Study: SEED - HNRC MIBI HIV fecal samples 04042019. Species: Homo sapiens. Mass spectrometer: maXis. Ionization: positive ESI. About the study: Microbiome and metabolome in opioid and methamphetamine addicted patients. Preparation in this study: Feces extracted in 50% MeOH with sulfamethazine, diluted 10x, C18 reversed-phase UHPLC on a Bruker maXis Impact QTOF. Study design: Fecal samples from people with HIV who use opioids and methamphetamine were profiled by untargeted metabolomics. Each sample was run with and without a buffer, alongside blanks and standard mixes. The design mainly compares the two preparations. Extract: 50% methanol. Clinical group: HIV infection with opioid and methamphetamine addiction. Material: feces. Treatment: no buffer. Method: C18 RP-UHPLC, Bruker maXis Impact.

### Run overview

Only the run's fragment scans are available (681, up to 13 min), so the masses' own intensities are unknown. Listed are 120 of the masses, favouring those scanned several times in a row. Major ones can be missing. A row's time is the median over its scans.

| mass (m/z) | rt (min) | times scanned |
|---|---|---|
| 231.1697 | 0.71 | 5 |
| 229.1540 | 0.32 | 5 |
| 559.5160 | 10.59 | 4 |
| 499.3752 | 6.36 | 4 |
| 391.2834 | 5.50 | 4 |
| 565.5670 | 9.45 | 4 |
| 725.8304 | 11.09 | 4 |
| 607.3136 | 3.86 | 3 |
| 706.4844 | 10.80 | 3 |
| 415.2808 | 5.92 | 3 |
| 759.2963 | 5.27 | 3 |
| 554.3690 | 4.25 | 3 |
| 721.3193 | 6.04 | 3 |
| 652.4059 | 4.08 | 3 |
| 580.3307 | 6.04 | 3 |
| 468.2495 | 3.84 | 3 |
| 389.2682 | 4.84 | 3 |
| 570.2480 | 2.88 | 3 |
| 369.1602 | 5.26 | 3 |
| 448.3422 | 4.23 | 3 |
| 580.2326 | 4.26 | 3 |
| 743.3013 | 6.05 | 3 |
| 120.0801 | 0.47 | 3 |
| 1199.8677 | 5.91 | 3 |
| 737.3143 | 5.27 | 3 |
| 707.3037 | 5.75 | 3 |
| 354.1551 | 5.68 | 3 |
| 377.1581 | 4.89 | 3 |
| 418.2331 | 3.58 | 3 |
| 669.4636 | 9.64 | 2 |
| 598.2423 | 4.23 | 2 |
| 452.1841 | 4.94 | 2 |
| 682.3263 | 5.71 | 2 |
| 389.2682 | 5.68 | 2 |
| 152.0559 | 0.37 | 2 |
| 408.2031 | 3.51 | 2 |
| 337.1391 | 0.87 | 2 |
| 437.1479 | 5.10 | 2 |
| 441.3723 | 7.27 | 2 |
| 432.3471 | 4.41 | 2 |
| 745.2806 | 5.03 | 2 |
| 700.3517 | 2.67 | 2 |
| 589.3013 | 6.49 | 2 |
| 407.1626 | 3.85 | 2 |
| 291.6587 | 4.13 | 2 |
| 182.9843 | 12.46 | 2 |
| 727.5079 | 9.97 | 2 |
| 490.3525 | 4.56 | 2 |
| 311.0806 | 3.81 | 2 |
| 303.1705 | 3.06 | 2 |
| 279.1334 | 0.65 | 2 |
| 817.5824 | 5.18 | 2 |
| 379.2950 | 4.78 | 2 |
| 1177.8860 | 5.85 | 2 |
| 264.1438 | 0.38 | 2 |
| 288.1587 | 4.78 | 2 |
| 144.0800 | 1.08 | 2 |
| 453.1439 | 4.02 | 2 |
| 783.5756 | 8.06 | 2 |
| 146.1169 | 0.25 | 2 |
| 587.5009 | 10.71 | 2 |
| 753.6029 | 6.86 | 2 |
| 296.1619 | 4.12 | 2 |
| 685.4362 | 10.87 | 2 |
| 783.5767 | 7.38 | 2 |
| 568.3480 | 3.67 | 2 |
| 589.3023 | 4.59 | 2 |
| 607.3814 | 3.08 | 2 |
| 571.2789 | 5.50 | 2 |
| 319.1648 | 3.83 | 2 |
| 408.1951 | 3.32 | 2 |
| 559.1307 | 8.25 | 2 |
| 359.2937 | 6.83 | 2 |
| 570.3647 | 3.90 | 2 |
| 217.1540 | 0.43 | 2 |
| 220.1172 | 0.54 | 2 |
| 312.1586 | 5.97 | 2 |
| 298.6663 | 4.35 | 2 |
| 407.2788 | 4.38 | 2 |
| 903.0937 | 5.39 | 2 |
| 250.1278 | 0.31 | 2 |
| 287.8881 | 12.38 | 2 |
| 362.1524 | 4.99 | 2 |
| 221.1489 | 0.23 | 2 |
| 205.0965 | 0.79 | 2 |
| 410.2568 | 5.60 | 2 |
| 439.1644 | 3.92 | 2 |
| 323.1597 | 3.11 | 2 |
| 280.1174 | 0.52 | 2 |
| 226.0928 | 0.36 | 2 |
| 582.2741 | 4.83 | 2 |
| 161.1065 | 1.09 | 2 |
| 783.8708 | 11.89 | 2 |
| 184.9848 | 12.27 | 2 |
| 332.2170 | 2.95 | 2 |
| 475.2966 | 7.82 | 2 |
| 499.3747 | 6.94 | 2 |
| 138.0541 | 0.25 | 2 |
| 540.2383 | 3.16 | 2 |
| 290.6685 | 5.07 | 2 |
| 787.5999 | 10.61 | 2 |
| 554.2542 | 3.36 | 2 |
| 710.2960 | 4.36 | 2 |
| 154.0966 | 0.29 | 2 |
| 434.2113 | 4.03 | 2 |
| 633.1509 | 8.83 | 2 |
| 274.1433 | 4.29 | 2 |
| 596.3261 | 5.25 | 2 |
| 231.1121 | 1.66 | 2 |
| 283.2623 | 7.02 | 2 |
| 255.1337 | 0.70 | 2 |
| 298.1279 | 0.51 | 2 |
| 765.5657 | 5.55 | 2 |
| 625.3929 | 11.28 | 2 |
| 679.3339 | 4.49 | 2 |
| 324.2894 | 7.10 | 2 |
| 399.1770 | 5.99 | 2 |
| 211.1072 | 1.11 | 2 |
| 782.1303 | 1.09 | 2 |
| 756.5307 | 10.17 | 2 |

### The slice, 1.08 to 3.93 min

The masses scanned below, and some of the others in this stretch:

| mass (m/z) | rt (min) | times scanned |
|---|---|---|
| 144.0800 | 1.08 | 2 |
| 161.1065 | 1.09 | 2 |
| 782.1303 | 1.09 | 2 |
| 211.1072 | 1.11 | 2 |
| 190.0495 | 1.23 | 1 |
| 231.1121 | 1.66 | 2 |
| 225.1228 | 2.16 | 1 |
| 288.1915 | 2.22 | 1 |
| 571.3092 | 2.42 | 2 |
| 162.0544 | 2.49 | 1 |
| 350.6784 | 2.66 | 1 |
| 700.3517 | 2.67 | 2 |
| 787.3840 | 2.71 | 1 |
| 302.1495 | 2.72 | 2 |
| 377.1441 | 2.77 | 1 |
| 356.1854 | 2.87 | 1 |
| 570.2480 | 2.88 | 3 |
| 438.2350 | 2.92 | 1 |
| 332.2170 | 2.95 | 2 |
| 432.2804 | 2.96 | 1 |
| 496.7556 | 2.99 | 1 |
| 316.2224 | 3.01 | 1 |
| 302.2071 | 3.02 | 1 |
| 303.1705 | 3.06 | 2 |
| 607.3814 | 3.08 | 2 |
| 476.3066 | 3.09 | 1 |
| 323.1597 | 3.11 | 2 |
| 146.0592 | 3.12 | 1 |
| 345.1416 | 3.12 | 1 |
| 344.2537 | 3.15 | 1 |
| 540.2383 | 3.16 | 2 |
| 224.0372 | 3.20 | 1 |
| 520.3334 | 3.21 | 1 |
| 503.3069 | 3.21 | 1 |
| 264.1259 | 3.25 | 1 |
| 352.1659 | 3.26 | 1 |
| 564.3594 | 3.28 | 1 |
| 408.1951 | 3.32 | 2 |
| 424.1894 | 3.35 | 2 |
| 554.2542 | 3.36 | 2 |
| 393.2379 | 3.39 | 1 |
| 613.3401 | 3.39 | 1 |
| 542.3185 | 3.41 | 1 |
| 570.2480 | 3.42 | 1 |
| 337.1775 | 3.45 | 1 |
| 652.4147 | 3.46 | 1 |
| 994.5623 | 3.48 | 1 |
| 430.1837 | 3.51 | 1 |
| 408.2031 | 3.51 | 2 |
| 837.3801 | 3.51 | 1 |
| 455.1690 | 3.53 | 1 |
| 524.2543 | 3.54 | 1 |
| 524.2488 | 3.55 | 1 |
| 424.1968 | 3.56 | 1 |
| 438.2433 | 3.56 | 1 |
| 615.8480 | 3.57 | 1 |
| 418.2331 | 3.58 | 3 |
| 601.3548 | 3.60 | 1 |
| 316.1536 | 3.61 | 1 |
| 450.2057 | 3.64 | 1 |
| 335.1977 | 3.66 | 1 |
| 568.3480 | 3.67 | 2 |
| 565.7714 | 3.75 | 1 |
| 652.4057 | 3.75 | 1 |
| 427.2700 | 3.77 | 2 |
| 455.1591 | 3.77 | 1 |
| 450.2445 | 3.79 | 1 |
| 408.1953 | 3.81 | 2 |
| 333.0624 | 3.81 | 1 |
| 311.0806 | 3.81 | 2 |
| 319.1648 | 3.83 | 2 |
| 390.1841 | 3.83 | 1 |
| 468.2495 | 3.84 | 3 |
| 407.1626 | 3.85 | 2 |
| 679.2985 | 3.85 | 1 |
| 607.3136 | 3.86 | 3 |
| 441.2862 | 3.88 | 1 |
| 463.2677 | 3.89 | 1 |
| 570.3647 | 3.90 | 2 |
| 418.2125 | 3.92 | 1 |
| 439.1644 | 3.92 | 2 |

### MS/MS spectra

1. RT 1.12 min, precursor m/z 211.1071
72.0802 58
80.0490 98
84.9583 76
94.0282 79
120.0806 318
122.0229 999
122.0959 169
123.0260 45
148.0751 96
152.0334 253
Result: Likely formula C10H14N2O3 ([M+H]+, ion C10H15N2O3+). Confidence 0.77.
Annotated peaks:
- 152.0334 C7H6NO3+
- 148.0751 C9H10NO+
- 122.0959 C8H12N+
- 122.0229 C6H4NO2+
- 120.0806 C8H10N+
- 94.0282 C5H4NO+
- 80.0490 C5H6N+
- 72.0802 C4H10N+

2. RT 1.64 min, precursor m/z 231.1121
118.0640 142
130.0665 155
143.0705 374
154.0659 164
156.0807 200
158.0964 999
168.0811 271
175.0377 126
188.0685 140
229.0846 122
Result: Composition C13H15N2O2+; not identified further. A better scan would help confirm this.

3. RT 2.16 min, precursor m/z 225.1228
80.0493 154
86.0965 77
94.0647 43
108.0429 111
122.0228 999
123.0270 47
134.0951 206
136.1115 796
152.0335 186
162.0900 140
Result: Likely formula C11H16N2O3 ([M+H]+, ion C11H17N2O3+). Confidence 0.81.
Candidates for C11H16N2O3 [M+H]+, with the chance of each:
- 0.17 NCCCCCn1c(C=O)ccc1C(=O)O (in silico)
- 0.83 other
Annotated peaks:
- 162.0900 C10H12NO+
- 152.0335 C7H6NO3+
- 136.1115 C9H14N+
- 134.0951 C9H12N+
- 122.0228 C6H4NO2+
- 108.0429 C6H6NO+
- 94.0647 C6H8N+
- 86.0965 C5H12N+
- 80.0493 C5H6N+

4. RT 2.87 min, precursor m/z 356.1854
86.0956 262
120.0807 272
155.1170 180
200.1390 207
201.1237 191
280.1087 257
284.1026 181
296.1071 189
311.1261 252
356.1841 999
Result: Tentative composition C21H26NO4+. Confidence 0.85.
Annotated peaks:
- 356.1841 C21H26NO4+ (precursor)
- 311.1261 C19H19O4+
- 284.1026 C17H16O4+•
- 280.1087 C18H16O3+•
- 120.0807 C8H10N+
- 86.0956 C5H12N+

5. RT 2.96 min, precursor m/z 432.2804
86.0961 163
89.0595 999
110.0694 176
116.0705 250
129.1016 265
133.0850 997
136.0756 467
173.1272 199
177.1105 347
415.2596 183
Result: Tentative composition C18H42NO10+. Confidence 0.84.
Annotated peaks:
- 177.1105 C8H17O4+
- 136.0756 C8H10NO+
- 133.0850 C6H13O3+
- 116.0705 C5H10NO2+
- 89.0595 C4H9O2+
- 86.0961 C5H12N+

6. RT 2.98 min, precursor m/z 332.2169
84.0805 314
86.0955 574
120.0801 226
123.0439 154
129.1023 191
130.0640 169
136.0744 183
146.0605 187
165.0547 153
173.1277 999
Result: Likely formula C15H29N3O5 ([M+H]+, ion C15H30N3O5+). A better scan would help confirm this. Confidence 0.87.
Candidates for C15H29N3O5 [M+H]+, with the chance of each:
- 0.06 Ser-Leu-Leu, CC(C)CC(NC(=O)C(CC(C)C)NC(=O)C(N)CO)C(=O)O
- 0.04 Ser-Leu-Ile, CCC(C)C(NC(=O)C(CC(C)C)NC(=O)C(N)CO)C(=O)O
- 0.04 Ser-Ile-Ile, CCC(C)C(NC(=O)C(NC(=O)C(N)CO)C(C)CC)C(=O)O
- 0.03 Ser-Ile-Leu, CCC(C)C(NC(=O)C(N)CO)C(=O)NC(CC(C)C)C(=O)O
- 0.83 other
Annotated peaks:
- 173.1277 C8H17N2O2+
- 165.0547 C9H9O3+
- 136.0744 C8H10NO+
- 130.0640 C9H8N+
- 129.1023 C6H13N2O+
- 123.0439 C7H7O2+
- 120.0801 C8H10N+
- 86.0955 C5H12N+
- 84.0805 C5H10N+

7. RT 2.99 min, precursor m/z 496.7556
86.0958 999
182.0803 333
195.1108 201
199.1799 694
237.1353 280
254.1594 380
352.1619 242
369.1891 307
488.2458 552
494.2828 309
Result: By mass alone: 86.0958 C5H12N+.

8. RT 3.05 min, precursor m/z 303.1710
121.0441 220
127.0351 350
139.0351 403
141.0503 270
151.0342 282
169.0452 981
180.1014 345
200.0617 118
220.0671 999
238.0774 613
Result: Tentative composition C17H23N2O3+. A better scan would help confirm this. Some main peaks are unassigned, so the spectrum may be mixed.

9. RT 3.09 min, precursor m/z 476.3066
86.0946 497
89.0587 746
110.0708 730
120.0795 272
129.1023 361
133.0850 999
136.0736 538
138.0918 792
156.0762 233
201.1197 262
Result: Tentative composition C20H46NO11+. A better scan would help confirm this.

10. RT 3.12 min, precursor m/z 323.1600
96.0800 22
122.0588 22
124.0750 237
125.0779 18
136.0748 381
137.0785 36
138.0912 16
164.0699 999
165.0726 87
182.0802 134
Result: Tentative composition C16H23N2O5+. Confidence 0.51.
Annotated peaks:
- 182.0802 C9H12NO3+
- 164.0699 C9H10NO2+
- 136.0748 C8H10NO+
- 124.0750 C7H10NO+

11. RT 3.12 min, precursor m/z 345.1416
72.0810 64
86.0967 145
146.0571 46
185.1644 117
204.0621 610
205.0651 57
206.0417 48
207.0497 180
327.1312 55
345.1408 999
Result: Tentative composition C18H21N2O5+. A better scan would help confirm this.

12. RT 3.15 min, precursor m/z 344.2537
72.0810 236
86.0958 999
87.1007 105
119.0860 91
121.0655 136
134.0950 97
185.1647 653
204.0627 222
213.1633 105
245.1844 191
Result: Likely formula C17H33N3O4 ([M+H]+, ion C17H34N3O4+). Confidence 0.94. Likely class: Polypeptides.
Candidates for C17H33N3O4 [M+H]+, with the chance of each:
- 0.06 Val-Ile-Ile, CCC(C)C(NC(=O)C(NC(=O)C(N)C(C)C)C(C)CC)C(=O)O
- 0.04 Val-Ile-Leu, CCC(C)C(NC(=O)C(N)C(C)C)C(=O)NC(CC(C)C)C(=O)O
- 0.03 Val-Leu-Ile, CCC(C)C(NC(=O)C(CC(C)C)NC(=O)C(N)C(C)C)C(=O)O
- 0.87 other
Annotated peaks:
- 245.1844 C12H25N2O3+
- 213.1633 C16H21+
- 185.1647 C10H21N2O+
- 134.0950 C9H12N+
- 86.0958 C5H12N+
- 72.0810 C4H10N+

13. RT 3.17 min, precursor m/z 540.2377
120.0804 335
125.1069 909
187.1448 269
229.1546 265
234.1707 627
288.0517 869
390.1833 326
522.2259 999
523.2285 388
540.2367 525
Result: Ranked ion formulas (unconfirmed): C25H38N3O8S+, score 0.09. Neutral losses: H2O to 522.2259. By mass alone: 125.1069 C7H13N2+, 120.0804 C8H10N+.

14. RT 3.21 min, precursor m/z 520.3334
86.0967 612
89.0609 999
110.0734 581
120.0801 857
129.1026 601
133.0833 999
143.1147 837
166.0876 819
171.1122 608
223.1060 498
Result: Composition C22H50NO12+; not identified further. A better scan would help confirm this.

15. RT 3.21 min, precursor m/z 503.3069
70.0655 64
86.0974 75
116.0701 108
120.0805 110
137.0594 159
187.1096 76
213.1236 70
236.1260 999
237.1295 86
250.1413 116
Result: By mass alone: 120.0805 C8H10N+, 116.0701 C5H10NO2+, 70.0655 C4H8N+.

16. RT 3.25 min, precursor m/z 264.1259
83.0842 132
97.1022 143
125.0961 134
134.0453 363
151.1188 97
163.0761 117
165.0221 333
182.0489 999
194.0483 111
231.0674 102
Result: By mass alone: 125.0961 C8H13O+, 83.0842 C6H11+.

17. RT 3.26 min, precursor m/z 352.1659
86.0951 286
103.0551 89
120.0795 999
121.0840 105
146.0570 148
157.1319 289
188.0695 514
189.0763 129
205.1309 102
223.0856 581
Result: Likely H-phe-trp-oh, NC(Cc1ccccc1)C(=O)NC(Cc1c[nH]c2ccccc12)C(=O)O or a close isomer (C20H21N3O3, [M+H]+). Confidence 0.84. Likely class: Carboxylic acids and derivatives.
Annotated peaks:
- 223.0856 C14H11N2O+
- 189.0763 C11H11NO2+•
- 188.0695 C11H10NO2+
- 120.0795 C8H10N+
- 86.0951 C5H12N+

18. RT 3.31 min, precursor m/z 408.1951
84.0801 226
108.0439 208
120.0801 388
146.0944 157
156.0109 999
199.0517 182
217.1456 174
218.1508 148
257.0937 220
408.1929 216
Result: [M+H]+ of C20H29N3O4S; a weak lead is CC(C)(O)CN(CC(O)C(N)Cc1ccccc1)S(=O)(=O)c1ccc(N)cc1 or something close to it. Confidence 0.51. Likely class: Benzene and substituted derivatives.
Candidates for C20H29N3O4S [M+H]+, with the chance of each:
- 0.23 CC(C)(O)CN(CC(O)C(N)Cc1ccccc1)S(=O)(=O)c1ccc(N)cc1
- 0.08 CC(CO)CN(CC(O)C(N)Cc1ccccc1)S(=O)(=O)c1ccc(N)cc1 (in silico)
- 0.69 other
Annotated peaks:
- 408.1929 C20H30N3O4S+ (precursor)
- 257.0937 C11H17N2O3S+
- 217.1456 C14H19NO+•
- 199.0517 C8H11N2O2S+
- 156.0109 C6H6NO2S+
- 120.0801 C8H10N+
- 108.0439 C6H6NO+
- 84.0801 C5H10N+

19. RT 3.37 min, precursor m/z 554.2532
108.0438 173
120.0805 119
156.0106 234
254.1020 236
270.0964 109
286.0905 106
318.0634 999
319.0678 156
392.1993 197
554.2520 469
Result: Likely formula C26H39N3O8S ([M+H]+, ion C26H40N3O8S+). Confidence 0.91.
Candidates for C26H39N3O8S [M+H]+, with the chance of each:
- 0.23 CC(C)CN(CC(O)C(N)Cc1ccccc1)S(=O)(=O)c1ccc(NC2OC(CO)C(O)C(O)C2O)cc1 (in silico)
- 0.77 other
Annotated peaks:
- 554.2520 C26H40N3O8S+ (precursor)
- 318.0634 C12H16NO7S+
- 286.0905 C12H16NO7+
- 270.0964 C12H16NO6+
- 254.1020 C12H16NO5+
- 156.0106 C6H6NO2S+
- 120.0805 C8H10N+
- 108.0438 C6H6NO+

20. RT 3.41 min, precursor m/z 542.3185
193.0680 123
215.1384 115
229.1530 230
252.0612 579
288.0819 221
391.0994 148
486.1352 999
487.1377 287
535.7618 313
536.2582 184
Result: Tentative composition C25H44N5O8+. A better scan would help confirm this. Some main peaks are unassigned, so the spectrum may be mixed.

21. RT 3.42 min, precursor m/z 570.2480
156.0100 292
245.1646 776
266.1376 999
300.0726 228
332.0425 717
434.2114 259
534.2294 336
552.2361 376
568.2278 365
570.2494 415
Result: Best formula C27H32FN7O6 as [M+H]+; not identified further.
Annotated peaks:
- 570.2494 C27H33FN7O6+ (precursor)
- 552.2361 C27H31FN7O5+

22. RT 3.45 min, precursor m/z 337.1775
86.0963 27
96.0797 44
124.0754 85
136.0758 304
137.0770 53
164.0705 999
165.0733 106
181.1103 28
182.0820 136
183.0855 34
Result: Tentative composition C17H25N2O5+. Confidence 0.54.
Annotated peaks:
- 182.0820 C12H10N2+•
- 164.0705 C9H10NO2+
- 136.0758 C8H10NO+
- 124.0754 C7H10NO+
- 96.0797 C6H10N+

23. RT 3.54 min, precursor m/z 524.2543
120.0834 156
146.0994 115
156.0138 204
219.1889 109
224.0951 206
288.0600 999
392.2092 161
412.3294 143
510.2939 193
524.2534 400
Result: Neutral losses: C5H8O4 to 392.2092.

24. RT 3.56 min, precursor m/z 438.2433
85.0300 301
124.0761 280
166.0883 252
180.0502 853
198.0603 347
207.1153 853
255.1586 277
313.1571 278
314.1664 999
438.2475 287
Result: Unassigned.

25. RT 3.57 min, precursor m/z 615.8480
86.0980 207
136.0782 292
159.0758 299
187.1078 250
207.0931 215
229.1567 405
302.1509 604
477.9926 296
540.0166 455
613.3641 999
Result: Not annotated.

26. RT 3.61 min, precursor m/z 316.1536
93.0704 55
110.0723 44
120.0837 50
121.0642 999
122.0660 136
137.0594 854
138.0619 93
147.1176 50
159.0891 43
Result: Composition C18H22NO4+; not identified further. Confidence 1.00. Likely class: Phenols.
Annotated peaks:
- 137.0594 C8H9O2+
- 121.0642 C8H9O+

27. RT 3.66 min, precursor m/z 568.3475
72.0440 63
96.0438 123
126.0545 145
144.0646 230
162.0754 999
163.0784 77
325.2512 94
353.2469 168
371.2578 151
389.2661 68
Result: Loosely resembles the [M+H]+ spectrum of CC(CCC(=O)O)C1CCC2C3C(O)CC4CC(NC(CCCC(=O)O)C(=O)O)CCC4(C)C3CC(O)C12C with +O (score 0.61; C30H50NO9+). By mass alone: 144.0646 C6H10NO3+, 126.0545 C6H8NO2+, 72.0440 C3H6NO+.

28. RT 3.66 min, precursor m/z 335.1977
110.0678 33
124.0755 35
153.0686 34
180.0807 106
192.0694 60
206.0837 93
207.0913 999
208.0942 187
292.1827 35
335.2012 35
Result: [M+H]+ of C19H22N6; best candidate, uncertain: CN1CCN(Cc2ccc(-c3ccccc3-c3nn[nH]n3)cc2)CC1. Confidence 0.69. Likely class: Benzene and substituted derivatives. A better scan would help confirm this.
Candidates for C19H22N6 [M+H]+, with the chance of each:
- 0.69 CN1CCN(Cc2ccc(-c3ccccc3-c3nn[nH]n3)cc2)CC1
- 0.31 other
Annotated peaks:
- 207.0913 C14H11N2+
- 180.0807 C13H10N+

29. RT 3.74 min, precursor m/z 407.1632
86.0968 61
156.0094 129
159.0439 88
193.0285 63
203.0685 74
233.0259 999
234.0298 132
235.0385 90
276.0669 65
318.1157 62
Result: Likely formula C20H26N2O5S ([M+H]+, ion C20H27N2O5S+). Confidence 0.92. Likely class: Carboxylic acids and derivatives.
Annotated peaks:
- 318.1157 C17H20NO3S+
- 276.0669 C14H14NO3S+
- 235.0385 C7H11N2O5S+
- 233.0259 C12H9O3S+
- 203.0685 C12H11O3+
- 159.0439 C10H7O2+
- 86.0968 C5H12N+

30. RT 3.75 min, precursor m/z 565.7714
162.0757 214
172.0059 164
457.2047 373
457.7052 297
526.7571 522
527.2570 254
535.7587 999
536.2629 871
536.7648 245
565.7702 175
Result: Neutral losses: CH2O to 535.7587.

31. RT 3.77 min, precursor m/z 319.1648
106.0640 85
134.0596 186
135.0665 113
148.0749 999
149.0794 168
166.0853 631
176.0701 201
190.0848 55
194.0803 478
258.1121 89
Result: Likely formula C17H22N2O4 ([M+H]+, ion C17H23N2O4+). Confidence 0.87.
Annotated peaks:
- 258.1121 C15H16NO3+
- 194.0803 C10H12NO3+
- 190.0848 C11H12NO2+
- 176.0701 C10H10NO2+
- 166.0853 C9H12NO2+
- 148.0749 C9H10NO+
- 135.0665 C8H9NO+•
- 134.0596 C8H8NO+
- 106.0640 C7H8N+

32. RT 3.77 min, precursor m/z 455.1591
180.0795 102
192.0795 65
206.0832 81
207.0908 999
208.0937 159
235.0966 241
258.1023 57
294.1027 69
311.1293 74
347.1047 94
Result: Likely formula C22H23ClN6O3 ([M+H]+, ion C22H24ClN6O3+). Confidence 0.87. Likely class: Azoles.
Candidates for C22H23ClN6O3 [M+H]+, with the chance of each:
- 0.17 CC(O)CC(O)c1nc(Cl)c(CO)n1Cc1ccc(-c2ccccc2-c2nn[nH]n2)cc1 (in silico)
- 0.83 other
Annotated peaks:
- 347.1047 C20H16ClN4+
- 235.0966 C14H11N4+
- 207.0908 C14H11N2+
- 192.0795 C14H10N+
- 180.0795 C13H10N+

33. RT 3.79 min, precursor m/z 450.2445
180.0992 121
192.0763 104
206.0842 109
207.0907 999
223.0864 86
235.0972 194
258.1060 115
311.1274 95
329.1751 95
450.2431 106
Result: Unassigned.

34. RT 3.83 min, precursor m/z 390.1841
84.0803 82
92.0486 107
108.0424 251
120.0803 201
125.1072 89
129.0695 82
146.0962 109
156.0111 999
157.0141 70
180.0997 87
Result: Tentative composition C20H28N3O3S+. Confidence 0.61.
Candidates for C20H27N3O3S [M+H]+, with the chance of each:
- 0.12 CC(C)CN(CC(=O)C(N)Cc1ccccc1)S(=O)(=O)c1ccc(N)cc1 (in silico)
- 0.88 other
Annotated peaks:
- 156.0111 C6H6NO2S+
- 146.0962 C10H12N+
- 129.0695 C10H9+
- 125.1072 C7H13N2+
- 120.0803 C8H10N+
- 92.0486 C6H6N+
- 84.0803 C5H10N+

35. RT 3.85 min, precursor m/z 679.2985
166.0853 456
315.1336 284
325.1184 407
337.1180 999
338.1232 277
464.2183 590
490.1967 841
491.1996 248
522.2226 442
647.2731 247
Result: [M+H]+ of C35H42N4O10; best candidate, uncertain: Hv-NCC-1, COC(=O)C1C(=O)c2c([nH]c(Cc3[nH]c(C=O)c(C)c3CCO)c2C)C1c1[nH]c(CC2NC(=O)C(C(O)CO)=C2C)c(C)c1CCC(=O)O. Confidence 0.67. Likely class: Tetrapyrroles and derivatives.
Candidates for C35H42N4O10 [M+H]+, with the chance of each:
- 0.67 Hv-NCC-1, COC(=O)C1C(=O)c2c([nH]c(Cc3[nH]c(C=O)c(C)c3CCO)c2C)C1c1[nH]c(CC2NC(=O)C(C(O)CO)=C2C)c(C)c1CCC(=O)O
- 0.33 other
Annotated peaks:
- 337.1180 C19H17N2O4+
- 315.1336 C17H19N2O4+
- 166.0853 C9H12NO2+

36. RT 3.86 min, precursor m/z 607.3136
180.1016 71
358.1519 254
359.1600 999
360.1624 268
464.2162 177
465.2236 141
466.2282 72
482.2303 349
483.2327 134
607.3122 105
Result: Likely formula C33H42N4O7 ([M+H]+, ion C33H43N4O7+). Confidence 0.92. Likely class: Tetrapyrroles and derivatives.
Annotated peaks:
- 607.3122 C33H43N4O7+ (precursor)
- 482.2303 C31H32NO4+
- 466.2282 C26H32N3O5+
- 465.2236 C28H33O6+
- 464.2162 C26H30N3O5+
- 358.1519 C22H20N3O2+
- 180.1016 C10H14NO2+

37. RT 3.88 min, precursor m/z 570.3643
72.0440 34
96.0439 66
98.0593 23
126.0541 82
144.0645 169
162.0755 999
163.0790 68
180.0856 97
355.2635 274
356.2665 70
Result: By mass alone: 144.0645 C6H10NO3+.

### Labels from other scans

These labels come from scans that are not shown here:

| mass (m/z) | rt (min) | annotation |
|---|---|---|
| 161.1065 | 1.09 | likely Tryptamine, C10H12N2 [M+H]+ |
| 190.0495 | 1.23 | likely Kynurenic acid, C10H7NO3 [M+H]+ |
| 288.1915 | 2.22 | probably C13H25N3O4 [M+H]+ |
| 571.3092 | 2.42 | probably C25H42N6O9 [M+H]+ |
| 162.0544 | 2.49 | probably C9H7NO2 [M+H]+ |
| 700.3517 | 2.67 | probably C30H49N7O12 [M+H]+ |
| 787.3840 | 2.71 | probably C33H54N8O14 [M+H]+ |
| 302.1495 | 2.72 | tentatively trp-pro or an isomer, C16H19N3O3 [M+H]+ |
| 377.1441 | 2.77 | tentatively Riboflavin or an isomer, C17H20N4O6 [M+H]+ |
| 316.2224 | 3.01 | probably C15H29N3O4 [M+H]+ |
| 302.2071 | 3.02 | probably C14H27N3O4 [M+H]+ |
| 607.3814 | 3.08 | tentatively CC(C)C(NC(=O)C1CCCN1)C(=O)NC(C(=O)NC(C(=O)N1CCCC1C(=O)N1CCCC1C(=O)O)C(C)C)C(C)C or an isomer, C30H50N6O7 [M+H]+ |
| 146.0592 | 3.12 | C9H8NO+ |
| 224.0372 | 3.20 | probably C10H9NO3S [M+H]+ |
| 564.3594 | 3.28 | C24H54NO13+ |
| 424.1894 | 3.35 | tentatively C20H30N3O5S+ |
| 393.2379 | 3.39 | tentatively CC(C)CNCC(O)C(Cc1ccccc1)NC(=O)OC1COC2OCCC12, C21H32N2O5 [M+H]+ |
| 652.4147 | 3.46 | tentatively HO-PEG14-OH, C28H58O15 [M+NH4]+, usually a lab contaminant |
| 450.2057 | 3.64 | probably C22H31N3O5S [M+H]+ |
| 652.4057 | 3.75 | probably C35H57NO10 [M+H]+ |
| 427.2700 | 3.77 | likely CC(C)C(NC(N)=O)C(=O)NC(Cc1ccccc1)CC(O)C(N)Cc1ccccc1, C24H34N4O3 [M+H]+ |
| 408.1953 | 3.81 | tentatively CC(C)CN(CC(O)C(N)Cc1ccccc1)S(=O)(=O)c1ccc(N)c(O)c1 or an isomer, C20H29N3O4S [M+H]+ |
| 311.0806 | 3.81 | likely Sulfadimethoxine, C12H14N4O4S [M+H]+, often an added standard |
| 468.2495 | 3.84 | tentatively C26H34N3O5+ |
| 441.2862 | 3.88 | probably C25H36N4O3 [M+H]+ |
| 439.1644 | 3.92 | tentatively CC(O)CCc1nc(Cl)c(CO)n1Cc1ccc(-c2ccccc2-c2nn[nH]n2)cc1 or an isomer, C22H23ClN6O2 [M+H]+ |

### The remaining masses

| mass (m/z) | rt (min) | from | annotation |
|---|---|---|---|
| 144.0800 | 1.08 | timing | probably [M+H-NH3]+ of the molecule that gives 161.1065 (likely Tryptamine) |
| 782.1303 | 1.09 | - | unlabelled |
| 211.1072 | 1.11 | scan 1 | probably C10H14N2O3 [M+H]+ |
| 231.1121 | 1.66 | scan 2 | probably C13H15N2O2+ |
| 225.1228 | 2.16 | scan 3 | probably C11H16N2O3 [M+H]+ |
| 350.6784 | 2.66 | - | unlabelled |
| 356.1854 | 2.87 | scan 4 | tentatively C21H26NO4+ |
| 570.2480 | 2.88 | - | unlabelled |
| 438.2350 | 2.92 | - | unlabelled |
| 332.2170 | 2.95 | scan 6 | probably C15H29N3O5 [M+H]+ |
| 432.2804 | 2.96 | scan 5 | tentatively C18H42NO10+ |
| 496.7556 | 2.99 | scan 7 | unlabelled |
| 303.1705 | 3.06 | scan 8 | tentatively C17H23N2O3+ (the spectrum may be mixed) |
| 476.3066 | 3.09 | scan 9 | tentatively C20H46NO11+ |
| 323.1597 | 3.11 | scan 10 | tentatively C16H23N2O5+ |
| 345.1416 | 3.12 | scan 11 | tentatively C18H21N2O5+ |
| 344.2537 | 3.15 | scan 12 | probably C17H33N3O4 [M+H]+ |
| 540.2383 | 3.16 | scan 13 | unlabelled |
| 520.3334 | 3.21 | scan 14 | probably C22H50NO12+ |
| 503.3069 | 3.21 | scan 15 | unlabelled |
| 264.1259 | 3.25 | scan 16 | unlabelled |
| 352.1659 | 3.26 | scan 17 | likely H-phe-trp-oh or an isomer, C20H21N3O3 [M+H]+ |
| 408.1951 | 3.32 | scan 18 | tentatively CC(C)(O)CN(CC(O)C(N)Cc1ccccc1)S(=O)(=O)c1ccc(N)cc1 or an isomer, C20H29N3O4S [M+H]+ |
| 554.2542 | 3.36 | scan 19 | probably C26H39N3O8S [M+H]+ |
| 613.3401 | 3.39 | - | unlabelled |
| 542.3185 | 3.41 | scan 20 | tentatively C25H44N5O8+ (the spectrum may be mixed) |
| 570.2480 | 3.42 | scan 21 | probably C27H32FN7O6 [M+H]+ |
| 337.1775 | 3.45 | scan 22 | tentatively C17H25N2O5+ |
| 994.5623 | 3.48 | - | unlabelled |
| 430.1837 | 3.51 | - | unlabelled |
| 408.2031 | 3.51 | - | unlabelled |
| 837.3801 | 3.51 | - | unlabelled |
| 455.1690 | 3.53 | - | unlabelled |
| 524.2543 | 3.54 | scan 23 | unlabelled |
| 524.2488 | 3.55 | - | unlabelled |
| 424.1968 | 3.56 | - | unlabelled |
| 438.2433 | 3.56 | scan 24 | unlabelled |
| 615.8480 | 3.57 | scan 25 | unlabelled |
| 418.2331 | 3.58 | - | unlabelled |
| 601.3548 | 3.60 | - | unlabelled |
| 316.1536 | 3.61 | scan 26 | C18H22NO4+ |
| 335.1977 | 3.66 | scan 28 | tentatively CN1CCN(Cc2ccc(-c3ccccc3-c3nn[nH]n3)cc2)CC1, C19H22N6 [M+H]+ |
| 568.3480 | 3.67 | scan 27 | unlabelled |
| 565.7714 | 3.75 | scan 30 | unlabelled |
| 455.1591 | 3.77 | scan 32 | probably C22H23ClN6O3 [M+H]+ |
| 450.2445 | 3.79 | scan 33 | unlabelled |
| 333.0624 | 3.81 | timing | probably [M+Na]+ of the molecule that gives 311.0806 (likely Sulfadimethoxine), often an added standard |
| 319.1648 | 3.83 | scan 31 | probably C17H22N2O4 [M+H]+ |
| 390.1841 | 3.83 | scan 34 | tentatively C20H28N3O3S+ |
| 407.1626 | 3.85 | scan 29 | probably C20H26N2O5S [M+H]+ |
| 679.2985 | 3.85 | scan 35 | tentatively Hv-NCC-1, C35H42N4O10 [M+H]+ |
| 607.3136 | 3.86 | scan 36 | probably C33H42N4O7 [M+H]+ |
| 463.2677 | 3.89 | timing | probably [M+Na]+ of the molecule that gives 441.2862 (C25H36N4O3) |
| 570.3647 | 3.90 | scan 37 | unlabelled |
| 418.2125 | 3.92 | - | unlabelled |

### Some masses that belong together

- At 1.09 min, 2 masses probably come from one molecule, likely Tryptamine (C10H12N2): 161.1065 [M+H]+ and 144.0800 [M+H-NH3]+.
- At 3.81 min, 2 masses probably come from one molecule, likely Sulfadimethoxine (C12H14N4O4S), often an added standard: 311.0806 [M+H]+ and 333.0624 [M+Na]+.
- At 3.88 min, 2 masses probably come from one molecule, C25H36N4O3: 441.2862 [M+H]+ and 463.2677 [M+Na]+.